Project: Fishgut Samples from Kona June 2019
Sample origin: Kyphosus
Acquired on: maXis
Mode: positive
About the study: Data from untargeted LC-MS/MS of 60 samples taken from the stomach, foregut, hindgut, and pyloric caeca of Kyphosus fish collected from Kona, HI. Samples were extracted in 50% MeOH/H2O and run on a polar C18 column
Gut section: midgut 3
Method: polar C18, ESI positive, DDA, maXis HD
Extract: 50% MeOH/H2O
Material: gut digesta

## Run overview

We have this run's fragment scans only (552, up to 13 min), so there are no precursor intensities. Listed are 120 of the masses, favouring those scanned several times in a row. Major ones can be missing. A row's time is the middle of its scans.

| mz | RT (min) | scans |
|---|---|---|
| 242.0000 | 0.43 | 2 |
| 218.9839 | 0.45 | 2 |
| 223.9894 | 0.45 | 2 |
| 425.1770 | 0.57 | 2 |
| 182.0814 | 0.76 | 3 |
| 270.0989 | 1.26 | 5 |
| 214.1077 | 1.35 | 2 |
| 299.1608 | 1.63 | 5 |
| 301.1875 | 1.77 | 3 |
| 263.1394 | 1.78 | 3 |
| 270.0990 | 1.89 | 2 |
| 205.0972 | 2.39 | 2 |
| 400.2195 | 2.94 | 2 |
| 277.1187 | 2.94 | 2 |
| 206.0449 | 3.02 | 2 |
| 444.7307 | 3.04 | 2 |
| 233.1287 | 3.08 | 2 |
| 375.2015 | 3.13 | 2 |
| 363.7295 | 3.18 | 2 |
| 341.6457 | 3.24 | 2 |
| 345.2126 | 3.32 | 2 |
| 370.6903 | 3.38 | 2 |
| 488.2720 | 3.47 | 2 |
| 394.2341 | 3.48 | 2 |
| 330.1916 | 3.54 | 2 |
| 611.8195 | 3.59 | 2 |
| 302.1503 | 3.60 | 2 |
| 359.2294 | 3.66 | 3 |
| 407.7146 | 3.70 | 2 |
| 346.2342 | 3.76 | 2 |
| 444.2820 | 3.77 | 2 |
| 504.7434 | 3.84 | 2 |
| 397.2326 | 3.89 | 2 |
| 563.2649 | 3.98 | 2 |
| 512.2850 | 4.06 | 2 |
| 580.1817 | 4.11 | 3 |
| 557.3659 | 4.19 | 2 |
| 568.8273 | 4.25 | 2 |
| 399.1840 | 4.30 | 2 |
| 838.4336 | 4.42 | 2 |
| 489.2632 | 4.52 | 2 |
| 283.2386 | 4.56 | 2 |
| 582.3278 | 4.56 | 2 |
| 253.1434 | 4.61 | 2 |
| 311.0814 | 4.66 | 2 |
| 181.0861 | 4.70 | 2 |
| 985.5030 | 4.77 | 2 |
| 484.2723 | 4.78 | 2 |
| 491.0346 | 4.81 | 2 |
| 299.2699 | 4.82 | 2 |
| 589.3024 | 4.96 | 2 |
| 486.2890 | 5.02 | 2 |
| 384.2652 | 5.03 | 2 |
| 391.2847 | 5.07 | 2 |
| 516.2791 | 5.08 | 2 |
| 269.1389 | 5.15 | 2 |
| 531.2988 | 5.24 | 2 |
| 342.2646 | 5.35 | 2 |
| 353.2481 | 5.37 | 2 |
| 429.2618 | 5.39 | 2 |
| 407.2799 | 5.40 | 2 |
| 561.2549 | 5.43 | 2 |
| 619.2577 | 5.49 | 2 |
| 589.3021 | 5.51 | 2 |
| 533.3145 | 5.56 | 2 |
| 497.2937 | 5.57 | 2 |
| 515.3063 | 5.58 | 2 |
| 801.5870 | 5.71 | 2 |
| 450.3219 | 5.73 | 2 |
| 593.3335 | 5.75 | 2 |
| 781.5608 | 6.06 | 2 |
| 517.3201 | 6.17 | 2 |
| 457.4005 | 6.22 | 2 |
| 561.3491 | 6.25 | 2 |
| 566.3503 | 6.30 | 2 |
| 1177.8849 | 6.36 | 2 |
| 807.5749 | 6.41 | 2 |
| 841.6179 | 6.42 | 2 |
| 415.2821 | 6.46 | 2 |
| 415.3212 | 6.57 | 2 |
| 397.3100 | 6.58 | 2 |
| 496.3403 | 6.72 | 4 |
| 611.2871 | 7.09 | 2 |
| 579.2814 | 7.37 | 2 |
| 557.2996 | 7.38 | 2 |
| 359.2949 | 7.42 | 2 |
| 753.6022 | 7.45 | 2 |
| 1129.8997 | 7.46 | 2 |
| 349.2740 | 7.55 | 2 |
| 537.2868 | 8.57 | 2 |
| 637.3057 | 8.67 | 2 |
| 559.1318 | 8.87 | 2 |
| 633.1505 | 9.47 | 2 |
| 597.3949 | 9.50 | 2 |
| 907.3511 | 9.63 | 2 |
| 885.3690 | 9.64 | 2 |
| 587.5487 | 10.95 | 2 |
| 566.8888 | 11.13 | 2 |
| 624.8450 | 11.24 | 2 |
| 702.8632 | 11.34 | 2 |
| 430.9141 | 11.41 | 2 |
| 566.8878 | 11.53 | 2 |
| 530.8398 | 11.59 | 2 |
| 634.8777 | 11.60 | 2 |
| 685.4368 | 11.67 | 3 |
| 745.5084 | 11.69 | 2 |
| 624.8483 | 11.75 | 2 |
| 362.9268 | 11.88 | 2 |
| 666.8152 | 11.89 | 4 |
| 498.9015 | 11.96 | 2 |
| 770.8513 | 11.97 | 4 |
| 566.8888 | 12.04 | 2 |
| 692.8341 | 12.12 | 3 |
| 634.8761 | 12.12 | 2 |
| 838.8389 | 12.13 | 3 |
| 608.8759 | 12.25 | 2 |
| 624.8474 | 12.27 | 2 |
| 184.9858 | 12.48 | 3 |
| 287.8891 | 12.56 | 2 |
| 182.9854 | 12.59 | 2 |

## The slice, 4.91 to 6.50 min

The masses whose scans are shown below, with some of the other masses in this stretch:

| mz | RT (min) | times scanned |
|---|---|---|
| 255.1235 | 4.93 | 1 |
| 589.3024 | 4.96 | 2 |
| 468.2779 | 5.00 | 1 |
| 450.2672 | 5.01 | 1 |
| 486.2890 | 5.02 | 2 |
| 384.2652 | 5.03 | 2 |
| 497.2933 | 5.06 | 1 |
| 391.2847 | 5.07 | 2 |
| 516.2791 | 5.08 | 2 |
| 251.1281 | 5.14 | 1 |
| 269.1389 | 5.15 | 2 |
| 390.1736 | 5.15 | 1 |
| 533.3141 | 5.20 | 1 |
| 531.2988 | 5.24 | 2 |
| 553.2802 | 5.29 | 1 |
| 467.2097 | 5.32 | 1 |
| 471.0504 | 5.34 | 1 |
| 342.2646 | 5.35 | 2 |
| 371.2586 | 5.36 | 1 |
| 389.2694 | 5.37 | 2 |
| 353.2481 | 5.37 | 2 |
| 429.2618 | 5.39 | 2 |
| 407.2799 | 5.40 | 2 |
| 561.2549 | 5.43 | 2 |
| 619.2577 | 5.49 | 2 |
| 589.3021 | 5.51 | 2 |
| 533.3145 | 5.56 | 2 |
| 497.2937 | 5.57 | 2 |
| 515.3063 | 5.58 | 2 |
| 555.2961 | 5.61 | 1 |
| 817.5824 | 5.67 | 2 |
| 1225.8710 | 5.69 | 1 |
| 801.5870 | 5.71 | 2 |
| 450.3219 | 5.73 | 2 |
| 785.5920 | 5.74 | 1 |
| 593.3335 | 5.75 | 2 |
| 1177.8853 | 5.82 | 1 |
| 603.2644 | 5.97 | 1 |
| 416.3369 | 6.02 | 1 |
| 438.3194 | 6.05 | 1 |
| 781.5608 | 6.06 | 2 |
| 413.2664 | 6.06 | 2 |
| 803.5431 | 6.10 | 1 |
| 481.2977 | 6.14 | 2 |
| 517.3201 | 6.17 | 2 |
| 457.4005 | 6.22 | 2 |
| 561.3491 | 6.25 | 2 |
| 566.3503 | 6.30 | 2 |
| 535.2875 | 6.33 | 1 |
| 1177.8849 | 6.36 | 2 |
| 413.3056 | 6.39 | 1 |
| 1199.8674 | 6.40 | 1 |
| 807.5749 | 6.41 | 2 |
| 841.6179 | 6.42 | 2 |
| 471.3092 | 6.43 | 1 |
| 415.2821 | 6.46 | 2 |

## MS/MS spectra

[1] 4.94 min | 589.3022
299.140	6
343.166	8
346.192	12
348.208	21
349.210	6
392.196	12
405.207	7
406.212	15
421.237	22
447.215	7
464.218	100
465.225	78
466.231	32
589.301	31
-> Likely formula C33H40N4O6 ([M+H]+, ion C33H41N4O6+). Class: Tetrapyrroles and derivatives.
Possible structures for C33H40N4O6 [M+H]+ (probability): CC=C1C(=CC2=NC(=Cc3[nH]c(CC4NC(=O)C(CC)=C4C)c(C)c3CCC(=O)O)C(CCC(=O)O)=C2C)NC(=O)C1C (in silico) (0.13); none of these (0.87)
Fragment ions: 589.301 precursor; 465.225 C26H31N3O5+•; 464.218 C26H30N3O5+ (loss of C7H11NO); 421.237 C27H33O4+ (loss of C6H8N4O2); 406.212 C24H28N3O3+ (loss of C9H13NO3); 405.207 C26H29O4+ (loss of C7H12N4O2); 392.196 C23H26N3O3+ (loss of C10H15NO3); 348.208 C22H26N3O+; 346.192 C22H24N3O+; 343.166 C19H23N2O4+; 299.140 C17H19N2O3+

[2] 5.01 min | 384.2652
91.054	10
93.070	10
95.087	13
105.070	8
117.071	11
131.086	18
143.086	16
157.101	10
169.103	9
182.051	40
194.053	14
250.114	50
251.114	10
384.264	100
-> Fragments with one fitting formula: 157.101 C12H13+, 143.086 C11H11+, 131.086 C10H11+, 105.070 C8H9+, 93.070 C7H9+, 91.054 C7H7+. Often a marker: 91.054 (benzyl or tropylium); isomers are possible. No confident formula. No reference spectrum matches.

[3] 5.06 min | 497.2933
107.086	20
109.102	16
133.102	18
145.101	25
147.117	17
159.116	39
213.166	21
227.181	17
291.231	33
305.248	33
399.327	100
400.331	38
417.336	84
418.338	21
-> [M+H-2H2O]+ of CARP toxin (C27H48O8S); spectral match. CC(CCCC(CO)COS(=O)(=O)O)C1CCC2C3C(O)CC4CC(O)CCC4(C)C3CC(O)C12C A positional isomer or stereoisomer could give the same spectrum.
Fragment ions: 417.336 C27H45O3+ (loss of SO3); 399.327 C27H43O2+ (loss of H2O4S); 305.248 C20H33O2+ (loss of C7H12O4S); 291.231 C19H31O2+; 227.181 C17H23+; 213.166 C13H25S+; 159.116 C12H15+; 147.117 C11H15+; 145.101 C11H13+; 133.102 C10H13+; 109.102 C8H13+; 107.086 C8H11+

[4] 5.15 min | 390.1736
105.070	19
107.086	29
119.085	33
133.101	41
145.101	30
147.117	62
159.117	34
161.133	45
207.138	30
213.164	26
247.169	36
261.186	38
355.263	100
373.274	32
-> Fragments with one fitting formula: 161.133 C12H17+, 159.117 C12H15+, 147.117 C11H15+, 145.101 C11H13+, 133.101 C10H13+, 119.085 C9H11+, 107.086 C8H11+, 105.070 C8H9+. No confident formula. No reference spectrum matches.

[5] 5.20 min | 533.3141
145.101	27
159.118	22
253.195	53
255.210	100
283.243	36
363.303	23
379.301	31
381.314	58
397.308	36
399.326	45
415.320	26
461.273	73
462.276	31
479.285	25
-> Tentatively 5b-Cyprinol sulfate, CC(CCCC(CO)COS(=O)(=O)O)C1CCC2C3C(O)CC4CC(O)CCC4(C)C3CC(O)C12C or a related isomer (C27H48O8S, [M+H]+). Class: Steroids and steroid derivatives.
Fragment ions: 479.285 C27H43O5S+ (loss of 3 H2O); 461.273 C27H41O4S+; 283.243 C21H31+; 255.210 C19H27+; 253.195 C19H25+; 159.118 C12H15+; 145.101 C11H13+

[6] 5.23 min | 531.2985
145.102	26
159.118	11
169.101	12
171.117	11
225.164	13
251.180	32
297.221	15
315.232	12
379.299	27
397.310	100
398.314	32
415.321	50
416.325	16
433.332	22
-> Ion formula C27H47O8S+; adduct and structure open.

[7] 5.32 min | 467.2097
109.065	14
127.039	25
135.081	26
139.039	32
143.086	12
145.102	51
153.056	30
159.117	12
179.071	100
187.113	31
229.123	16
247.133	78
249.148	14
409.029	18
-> Fragments with one fitting formula: 159.117 C12H15+, 145.102 C11H13+, 143.086 C11H11+, 139.039 C7H7O3+, 135.081 C9H11O+, 109.065 C7H9O+. No confident formula. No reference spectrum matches.

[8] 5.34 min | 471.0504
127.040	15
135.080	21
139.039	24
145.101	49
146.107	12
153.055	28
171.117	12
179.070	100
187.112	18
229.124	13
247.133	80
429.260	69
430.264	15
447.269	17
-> Fragments with one fitting formula: 171.117 C13H15+, 153.055 C8H9O3+, 145.101 C11H13+. No confident formula. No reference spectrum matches.

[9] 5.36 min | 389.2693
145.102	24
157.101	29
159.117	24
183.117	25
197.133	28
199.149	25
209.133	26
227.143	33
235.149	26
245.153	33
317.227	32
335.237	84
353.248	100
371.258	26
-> [M+H-H2O]+ of C24H38O5, probably 7-Ketodeoxycholic acid, CC(CCC(=O)O)C1CCC2C3C(=O)CC4CC(O)CCC4(C)C3CC(O)C12C.
Possible structures (probability): 7-Ketodeoxycholic acid, CC(CCC(=O)O)C1CCC2C3C(=O)CC4CC(O)CCC4(C)C3CC(O)C12C as [M+H-H2O]+ (0.74); 9(11),(5beta)-Cholenic acid-3alpha-ol-12-one, CC(CCC(=O)O)C1CCC2C3CCC4CC(O)CCC4(C)C3=CC(=O)C12C as [M+H]+ (0.04); none of these (0.22)
Fragment ions: 371.258 C24H35O3+ (loss of H2O); 353.248 C24H33O2+ (loss of 2 H2O); 335.237 C24H31O+ (loss of 3 H2O); 317.227 C24H29+; 245.153 C16H21O2+ (loss of C8H16O2); 227.143 C16H19O+ (loss of C8H18O3); 209.133 C16H17+; 199.149 C15H19+ (loss of C9H18O4); 197.133 C15H17+ (loss of C9H20O4); 183.117 C14H15+; 159.117 C12H15+; 157.101 C12H13+; 145.102 C11H13+

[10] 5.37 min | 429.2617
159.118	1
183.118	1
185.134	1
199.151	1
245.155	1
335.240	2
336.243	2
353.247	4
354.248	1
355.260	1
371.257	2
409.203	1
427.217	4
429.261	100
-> Ion formula C24H38NaO5+; adduct and structure open.

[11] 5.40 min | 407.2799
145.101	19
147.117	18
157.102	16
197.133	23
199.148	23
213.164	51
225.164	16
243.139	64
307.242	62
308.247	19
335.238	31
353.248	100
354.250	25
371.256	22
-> Elutes with scan 9, and together they fit one molecule, C24H38O5, as [M+H-H2O]+ there and [M+H]+ here. Going by this scan only: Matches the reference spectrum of 3-alpha-7-beta-12-keto. Formula C24H38O5, ion [M+H]+, structure CC(CCC(=O)O)C1CCC2C3C(O)CC4CC(O)CCC4(C)C3CC(=O)C12C.
Fragment ions: 353.248 C24H33O2+ (loss of 3 H2O); 335.238 C24H31O+; 307.242 C23H31+; 213.164 C16H21+ (loss of C8H18O5); 199.148 C15H19+; 197.133 C15H17+; 157.102 C12H13+; 147.117 C11H15+; 145.101 C11H13+

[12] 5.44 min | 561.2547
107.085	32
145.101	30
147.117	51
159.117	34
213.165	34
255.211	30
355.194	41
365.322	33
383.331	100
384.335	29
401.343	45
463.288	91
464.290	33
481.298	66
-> Ion formula probably C27H45O8S2+.
Possible structures for C27H48O10S2 [M+H-2H2O]+ (probability): CC(CCCC(C)C1CCC2C3C(O)CC4CC(OS(=O)(=O)O)CCC4(C)C3CC(O)C12C)COS(=O)(=O)O (in silico) (0.16); none of these (0.84)
Fragment ions: 481.298 C27H45O5S+ (loss of SO3); 463.288 C27H43O4S+ (loss of H2O4S); 355.194 C19H31O4S+; 255.211 C19H27+; 213.165 C16H21+; 159.117 C12H15+; 147.117 C11H15+; 145.101 C11H13+; 107.085 C8H11+

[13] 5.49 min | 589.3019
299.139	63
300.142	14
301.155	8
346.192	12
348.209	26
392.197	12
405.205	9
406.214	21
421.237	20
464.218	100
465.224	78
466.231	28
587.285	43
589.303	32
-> Likely formula C33H40N4O6 ([M+H]+, ion C33H41N4O6+).
Possible structures for C33H40N4O6 [M+H]+ (probability): CC=C1C(=CC2=NC(=Cc3[nH]c(CC4NC(=O)C(CC)=C4C)c(C)c3CCC(=O)O)C(CCC(=O)O)=C2C)NC(=O)C1C (in silico) (0.13); none of these (0.87)
Fragment ions: 589.303 precursor; 465.224 C26H31N3O5+•; 464.218 C26H30N3O5+ (loss of C7H11NO); 392.197 C23H26N3O3+ (loss of C10H15NO3); 346.192 C22H24N3O+; 301.155 C17H21N2O3+; 299.139 C17H19N2O3+

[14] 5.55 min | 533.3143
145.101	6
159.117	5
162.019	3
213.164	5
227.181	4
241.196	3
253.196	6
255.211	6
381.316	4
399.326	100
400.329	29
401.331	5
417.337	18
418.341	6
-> Ion formula C27H49O8S+; adduct and structure open.

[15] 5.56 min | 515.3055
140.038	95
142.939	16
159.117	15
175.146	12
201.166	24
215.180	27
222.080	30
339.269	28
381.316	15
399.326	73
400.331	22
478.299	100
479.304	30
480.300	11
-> Ion formula probably C27H47O7S+. This scan alone may not settle the call.

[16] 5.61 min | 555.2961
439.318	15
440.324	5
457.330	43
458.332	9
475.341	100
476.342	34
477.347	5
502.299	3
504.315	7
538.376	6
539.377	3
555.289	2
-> Likely formula C27H48O8S ([M+Na]+, ion C27H48NaO8S+). Class: Steroids and steroid derivatives.
Fragment ions: 475.341 C27H48NaO5+ (loss of SO3); 457.330 C27H46NaO4+ (loss of H2O4S)

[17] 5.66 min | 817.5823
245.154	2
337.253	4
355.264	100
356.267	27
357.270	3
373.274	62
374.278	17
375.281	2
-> Ion formula C48H81O10+; adduct and structure open. Class: Steroids and steroid derivatives.
Fragment ions: 373.274 C24H37O3+; 355.264 C24H35O2+; 337.253 C24H33O+

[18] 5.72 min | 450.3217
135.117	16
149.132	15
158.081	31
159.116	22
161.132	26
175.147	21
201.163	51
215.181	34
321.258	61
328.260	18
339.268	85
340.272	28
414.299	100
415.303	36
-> [M+H]+ of C26H43NO5, probably Glycoursodeoxycholic acid, CC(CCC(=O)NCC(=O)O)C1CCC2C3C(O)CC4CC(O)CCC4(C)C3CCC12C.
Possible structures for C26H43NO5 [M+H]+ (probability): Glycoursodeoxycholic acid, CC(CCC(=O)NCC(=O)O)C1CCC2C3C(O)CC4CC(O)CCC4(C)C3CCC12C (0.83); glycodeoxycholic acid, CC(CCC(=O)NCC(=O)O)C1CCC2C3CCC4CC(O)CCC4(C)C3CC(O)C12C (0.03); none of these (0.14)
Fragment ions: 414.299 C26H40NO3+ (loss of 2 H2O); 339.268 C24H35O+; 321.258 C24H33+; 201.163 C15H21+; 175.147 C13H19+; 161.132 C12H17+; 158.081 C7H12NO3+ from *C(C)CCC(=O)NCC(=O)O; 149.132 C11H17+; 135.117 C10H15+

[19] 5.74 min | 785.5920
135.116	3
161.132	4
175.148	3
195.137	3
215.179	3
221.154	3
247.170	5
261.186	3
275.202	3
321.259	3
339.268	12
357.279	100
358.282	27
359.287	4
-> Ion formula C48H81O8+; adduct and structure open. Class: Steroids and steroid derivatives.
Fragment ions: 357.279 C24H37O2+; 339.268 C24H35O+; 247.170 C16H23O2+; 161.132 C12H17+

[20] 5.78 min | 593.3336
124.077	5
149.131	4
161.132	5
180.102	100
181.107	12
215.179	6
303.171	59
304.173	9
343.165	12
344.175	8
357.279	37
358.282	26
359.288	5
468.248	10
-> Likely formula C33H44N4O6 ([M+H]+, ion C33H45N4O6+).
Possible structures for C33H44N4O6 [M+H]+ (probability): Urobilinogen, CCC1=C(C)C(Cc2[nH]c(Cc3[nH]c(CC4NC(=O)C(C)=C4CC)c(C)c3CCC(=O)O)c(CCC(=O)O)c2C)NC1=O (0.48); CCC1=C(C)C(Cc2[nH]c(Cc3[nH]c(CC4NC(=O)C(CC)=C4C)c(C)c3CCC(=O)O)c(CCC(=O)O)c2C)NC1=O (0.08); none of these (0.44)
Fragment ions: 468.248 C26H34N3O5+ (loss of C7H11NO); 357.279 C24H37O2+; 344.175 C22H22N3O+; 343.165 C19H23N2O4+; 303.171 C17H23N2O3+; 215.179 C16H23+; 180.102 C10H14NO2+; 161.132 C12H17+

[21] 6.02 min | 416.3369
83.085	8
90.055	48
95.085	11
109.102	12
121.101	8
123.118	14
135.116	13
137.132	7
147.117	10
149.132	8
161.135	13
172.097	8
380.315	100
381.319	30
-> Mass differences fit 2 H2O to 380.315. Fragments with one fitting formula: 149.132 C11H17+, 147.117 C11H15+, 137.132 C10H17+, 135.116 C10H15+, 123.118 C9H15+, 121.101 C9H13+, 109.102 C8H13+, 90.055 C3H8NO2+, 83.085 C6H11+. No confident formula. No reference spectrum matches.

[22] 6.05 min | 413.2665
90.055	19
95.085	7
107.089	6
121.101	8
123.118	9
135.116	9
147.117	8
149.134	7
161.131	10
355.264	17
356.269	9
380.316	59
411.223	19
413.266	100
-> Likely formula C24H38O4 ([M+Na]+, ion C24H38NaO4+).

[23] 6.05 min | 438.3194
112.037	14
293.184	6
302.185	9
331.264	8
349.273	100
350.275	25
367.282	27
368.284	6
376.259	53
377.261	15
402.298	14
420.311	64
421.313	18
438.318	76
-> Mass differences fit 2 H2O to 402.298. Ranked ion formulas (unconfirmed): C23H45NNaO5+, score 0.34. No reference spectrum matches.

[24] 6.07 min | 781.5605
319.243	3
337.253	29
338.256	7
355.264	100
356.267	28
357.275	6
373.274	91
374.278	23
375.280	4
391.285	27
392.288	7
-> Elutes with scan 22, and the two masses fit one molecule, C24H38O4, as [M+Na]+ there and [2M+H]+ here. That would make the ion C48H77O8+.
Fragment ions: 391.285 C24H39O4+; 373.274 C24H37O3+; 355.264 C24H35O2+; 337.253 C24H33O+

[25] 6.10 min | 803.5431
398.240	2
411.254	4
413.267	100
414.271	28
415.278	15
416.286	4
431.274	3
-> Elutes with scan 22, and together they fit one molecule, C24H38O4, as [M+Na]+ there and [2M+Na]+ here. That would make the ion C48H76NaO8+.
Fragment ions: 413.267 C24H38NaO4+

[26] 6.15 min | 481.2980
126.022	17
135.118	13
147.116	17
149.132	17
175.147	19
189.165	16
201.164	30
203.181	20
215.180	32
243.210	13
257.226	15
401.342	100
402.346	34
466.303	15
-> Likely formula C27H48O7S ([M+H-2H2O]+, ion C27H45O5S+).
Fragment ions: 401.342 C27H45O2+ (loss of SO3); 257.226 C19H29+; 243.210 C18H27+; 215.180 C16H23+; 201.164 C15H21+; 189.165 C14H21+; 149.132 C11H17+; 147.116 C11H15+; 135.118 C10H15+

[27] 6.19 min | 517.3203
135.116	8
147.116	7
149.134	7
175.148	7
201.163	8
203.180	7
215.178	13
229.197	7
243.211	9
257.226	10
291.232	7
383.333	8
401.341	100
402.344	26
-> Comes out with scan 26, and together they fit one molecule, C27H48O7S, as [M+H-2H2O]+ there and [M+H]+ here. Going by this scan only: No confident formula. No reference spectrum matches.

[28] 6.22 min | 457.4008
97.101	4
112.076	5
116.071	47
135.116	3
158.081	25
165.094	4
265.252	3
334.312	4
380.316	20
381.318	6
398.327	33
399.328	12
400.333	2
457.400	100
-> Mass differences fit C3H9N to 398.327. Ranked ion formulas (unconfirmed): C26H53N2O4+, score 0.54. If right, neutral C26H52N2O4, [M+H]+. If C26H53N2O4+: assigned product ions: 398.327 C23H44NO4+, 380.316 C23H42NO3+, 265.252 C18H33O+, 158.081 C7H12NO3+, 135.116 C10H15+, 116.071 C5H10NO2+, 112.076 C6H10NO+, 97.101 C7H13+. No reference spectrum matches.

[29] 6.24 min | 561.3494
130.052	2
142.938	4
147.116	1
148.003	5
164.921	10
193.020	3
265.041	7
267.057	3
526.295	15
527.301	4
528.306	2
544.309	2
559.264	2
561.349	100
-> No confident formula. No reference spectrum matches.

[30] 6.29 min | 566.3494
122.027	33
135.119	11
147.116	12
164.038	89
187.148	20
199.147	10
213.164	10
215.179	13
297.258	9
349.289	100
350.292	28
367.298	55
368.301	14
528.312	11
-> Likely formula C31H51NO6S ([M+H]+, ion C31H52NO6S+).
Possible structures for C31H51NO6S [M+H]+ (probability): CCC1C(O)C2C3CCC(C(C)CCC(=O)SCC(NC(C)=O)C(=O)O)C3(C)CCC2C2(C)CCC(O)CC12 (in silico) (0.11); CC(=O)NC(CSCCC(=O)CCC(C)C1CCC2C3C(O)CC4CC(O)CCC4(C)C3CCC12C)C(=O)O (in silico) (0.05); none of these (0.84)
Fragment ions: 367.298 C26H39O+ (loss of C5H13NO5S); 349.289 C26H37+; 297.258 C22H33+; 215.179 C16H23+; 213.164 C16H21+; 187.148 C14H19+; 164.038 C5H10NO3S+; 147.116 C11H15+; 122.027 C3H8NO2S+

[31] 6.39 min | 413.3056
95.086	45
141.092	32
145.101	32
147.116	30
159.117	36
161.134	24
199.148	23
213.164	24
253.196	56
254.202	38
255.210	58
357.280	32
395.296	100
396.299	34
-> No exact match. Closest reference: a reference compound, CC(CCCC(=O)O)C1CCC2C3C(O)CC4CC(O)CCC4(C)C3CC(O)C12C ([M+H-2H2O]+ 387.2894), shifted by +26.0157 (+C2H2). That gives C27H41O3+. Suggests C2H2 more (two carbons and a double bond). The scaffold is a hypothesis.
Fragment ions: 395.296 C27H39O2+ (loss of H2O); 255.210 C19H27+ (loss of C8H14O3); 254.202 C19H26+•; 253.196 C19H25+ (loss of C8H16O3); 213.164 C16H21+; 199.148 C15H19+; 161.134 C12H17+; 159.117 C12H15+; 145.101 C11H13+; 95.086 C7H11+

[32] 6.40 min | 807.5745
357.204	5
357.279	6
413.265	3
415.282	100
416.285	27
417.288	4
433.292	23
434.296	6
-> Ion formula C48H80NaO8+; adduct and structure open.
Fragment ions: 433.292 C24H42NaO5+; 415.282 C24H40NaO4+; 357.279 C24H37O2+

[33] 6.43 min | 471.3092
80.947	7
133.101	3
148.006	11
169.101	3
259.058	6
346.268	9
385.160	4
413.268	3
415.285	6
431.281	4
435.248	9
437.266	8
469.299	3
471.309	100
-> Fragments with one fitting formula: 169.101 C13H13+, 133.101 C10H13+. No confident formula. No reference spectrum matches.

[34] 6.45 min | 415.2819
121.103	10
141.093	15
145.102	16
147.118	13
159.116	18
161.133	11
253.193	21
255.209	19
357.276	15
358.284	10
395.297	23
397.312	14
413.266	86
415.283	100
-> Ion formula probably C24H40NaO4+. May be an in-source fragment.

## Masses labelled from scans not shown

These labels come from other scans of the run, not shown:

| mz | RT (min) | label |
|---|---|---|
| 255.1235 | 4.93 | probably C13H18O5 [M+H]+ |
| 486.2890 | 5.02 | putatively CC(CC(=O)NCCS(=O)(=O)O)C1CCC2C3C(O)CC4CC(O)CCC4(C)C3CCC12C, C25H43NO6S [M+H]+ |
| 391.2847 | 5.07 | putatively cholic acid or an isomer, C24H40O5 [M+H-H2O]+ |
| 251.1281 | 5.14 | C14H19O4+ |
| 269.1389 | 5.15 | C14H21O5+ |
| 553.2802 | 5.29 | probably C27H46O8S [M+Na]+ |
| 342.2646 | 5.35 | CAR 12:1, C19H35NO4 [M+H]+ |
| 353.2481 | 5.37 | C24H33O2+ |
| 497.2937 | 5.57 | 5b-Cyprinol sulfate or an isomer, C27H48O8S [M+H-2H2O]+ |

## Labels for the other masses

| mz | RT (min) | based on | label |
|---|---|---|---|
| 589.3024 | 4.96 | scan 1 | probably C33H40N4O6 [M+H]+ |
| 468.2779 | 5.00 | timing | probably [M+H-H2O]+ of the molecule that gives 486.2890 (C25H43NO6S) |
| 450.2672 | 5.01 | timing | probably [M+H-2H2O]+ of the molecule that gives 486.2890 (C25H43NO6S) |
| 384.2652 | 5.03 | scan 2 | not assigned |
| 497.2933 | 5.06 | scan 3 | putatively CARP toxin, C27H48O8S [M+H-2H2O]+ |
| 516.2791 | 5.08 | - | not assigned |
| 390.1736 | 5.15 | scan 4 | not assigned |
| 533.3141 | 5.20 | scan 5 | tentatively 5b-Cyprinol sulfate or an isomer, C27H48O8S [M+H]+ |
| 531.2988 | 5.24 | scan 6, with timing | probably [M+H]+ of the molecule that gives 553.2802 (C27H46O8S) |
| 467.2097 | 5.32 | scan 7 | not assigned |
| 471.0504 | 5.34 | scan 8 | not assigned |
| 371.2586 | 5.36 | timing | probably [M+H-2H2O]+ of the molecule that gives 407.2799 (putatively 3-alpha-7-beta-12-keto) |
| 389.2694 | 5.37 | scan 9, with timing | likely 7-Ketodeoxycholic acid, C24H38O5 [M+H-H2O]+, though it may just be [M+H-H2O]+ of the molecule that gives 407.2799 (putatively 3-alpha-7-beta-12-keto) |
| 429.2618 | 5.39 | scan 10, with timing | probably [M+Na]+ of the molecule that gives 407.2799 (putatively 3-alpha-7-beta-12-keto) |
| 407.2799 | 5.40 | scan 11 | putatively 3-alpha-7-beta-12-keto, C24H38O5 [M+H]+ |
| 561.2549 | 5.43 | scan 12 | tentatively C27H45O8S2+ |
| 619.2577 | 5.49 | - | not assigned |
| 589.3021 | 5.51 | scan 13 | probably C33H40N4O6 [M+H]+ |
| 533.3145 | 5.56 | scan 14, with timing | probably [M+H]+ of the molecule that gives 555.2961 (C27H48O8S) |
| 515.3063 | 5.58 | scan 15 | tentatively C27H47O7S+ |
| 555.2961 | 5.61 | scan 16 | probably C27H48O8S [M+Na]+ |
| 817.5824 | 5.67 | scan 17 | C48H81O10+ |
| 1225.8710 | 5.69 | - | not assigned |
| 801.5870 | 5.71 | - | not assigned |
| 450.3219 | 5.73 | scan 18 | likely Glycoursodeoxycholic acid, C26H43NO5 [M+H]+ |
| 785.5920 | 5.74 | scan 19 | C48H81O8+ |
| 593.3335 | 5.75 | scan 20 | probably C33H44N4O6 [M+H]+ |
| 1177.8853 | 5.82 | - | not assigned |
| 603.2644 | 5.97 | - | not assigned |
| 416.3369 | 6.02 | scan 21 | not assigned |
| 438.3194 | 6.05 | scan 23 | not assigned |
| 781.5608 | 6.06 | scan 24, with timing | probably [2M+H]+ of the molecule that gives 413.2664 (C24H38O4) |
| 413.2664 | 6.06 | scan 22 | probably C24H38O4 [M+Na]+ |
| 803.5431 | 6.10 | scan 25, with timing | probably [2M+Na]+ of the molecule that gives 413.2664 (C24H38O4) |
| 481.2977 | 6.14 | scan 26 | probably C27H48O7S [M+H-2H2O]+ |
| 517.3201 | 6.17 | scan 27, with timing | probably [M+H]+ of the molecule that gives 481.2977 (C27H48O7S) |
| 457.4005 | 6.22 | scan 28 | not assigned |
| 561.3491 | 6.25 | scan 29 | not assigned |
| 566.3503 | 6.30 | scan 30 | probably C31H51NO6S [M+H]+ |
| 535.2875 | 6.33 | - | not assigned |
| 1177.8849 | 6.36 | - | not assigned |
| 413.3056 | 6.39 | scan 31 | C27H41O3+ |
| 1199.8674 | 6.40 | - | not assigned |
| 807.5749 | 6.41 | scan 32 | C48H80NaO8+ |
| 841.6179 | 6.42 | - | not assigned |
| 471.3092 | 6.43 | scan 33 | not assigned |
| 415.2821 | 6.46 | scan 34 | tentatively C24H40NaO4+ |

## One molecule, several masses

- At 5.02 min, 3 masses probably come from one molecule, putatively CC(CC(=O)NCCS(=O)(=O)O)C1CCC2C3C(O)CC4CC(O)CCC4(C)C3CCC12C (C25H43NO6S): 486.2890 [M+H]+, 468.2779 [M+H-H2O]+ and 450.2672 [M+H-2H2O]+.
- At 5.29 min, 2 masses probably come from one molecule, C27H46O8S: 553.2802 [M+Na]+ and 531.2988 [M+H]+.
- At 5.40 min, 3 masses probably come from one molecule, putatively 3-alpha-7-beta-12-keto (C24H38O5): 407.2799 [M+H]+, 429.2618 [M+Na]+ and 371.2586 [M+H-2H2O]+.
- At 5.61 min, 2 masses probably come from one molecule, C27H48O8S: 555.2961 [M+Na]+ and 533.3145 [M+H]+.
- At 6.06 min, 3 masses probably come from one molecule, C24H38O4: 413.2664 [M+Na]+, 781.5608 [2M+H]+ and 803.5431 [2M+Na]+.
- At 6.14 min, 2 masses probably come from one molecule, C27H48O7S: 481.2977 [M+H-2H2O]+ and 517.3201 [M+H]+.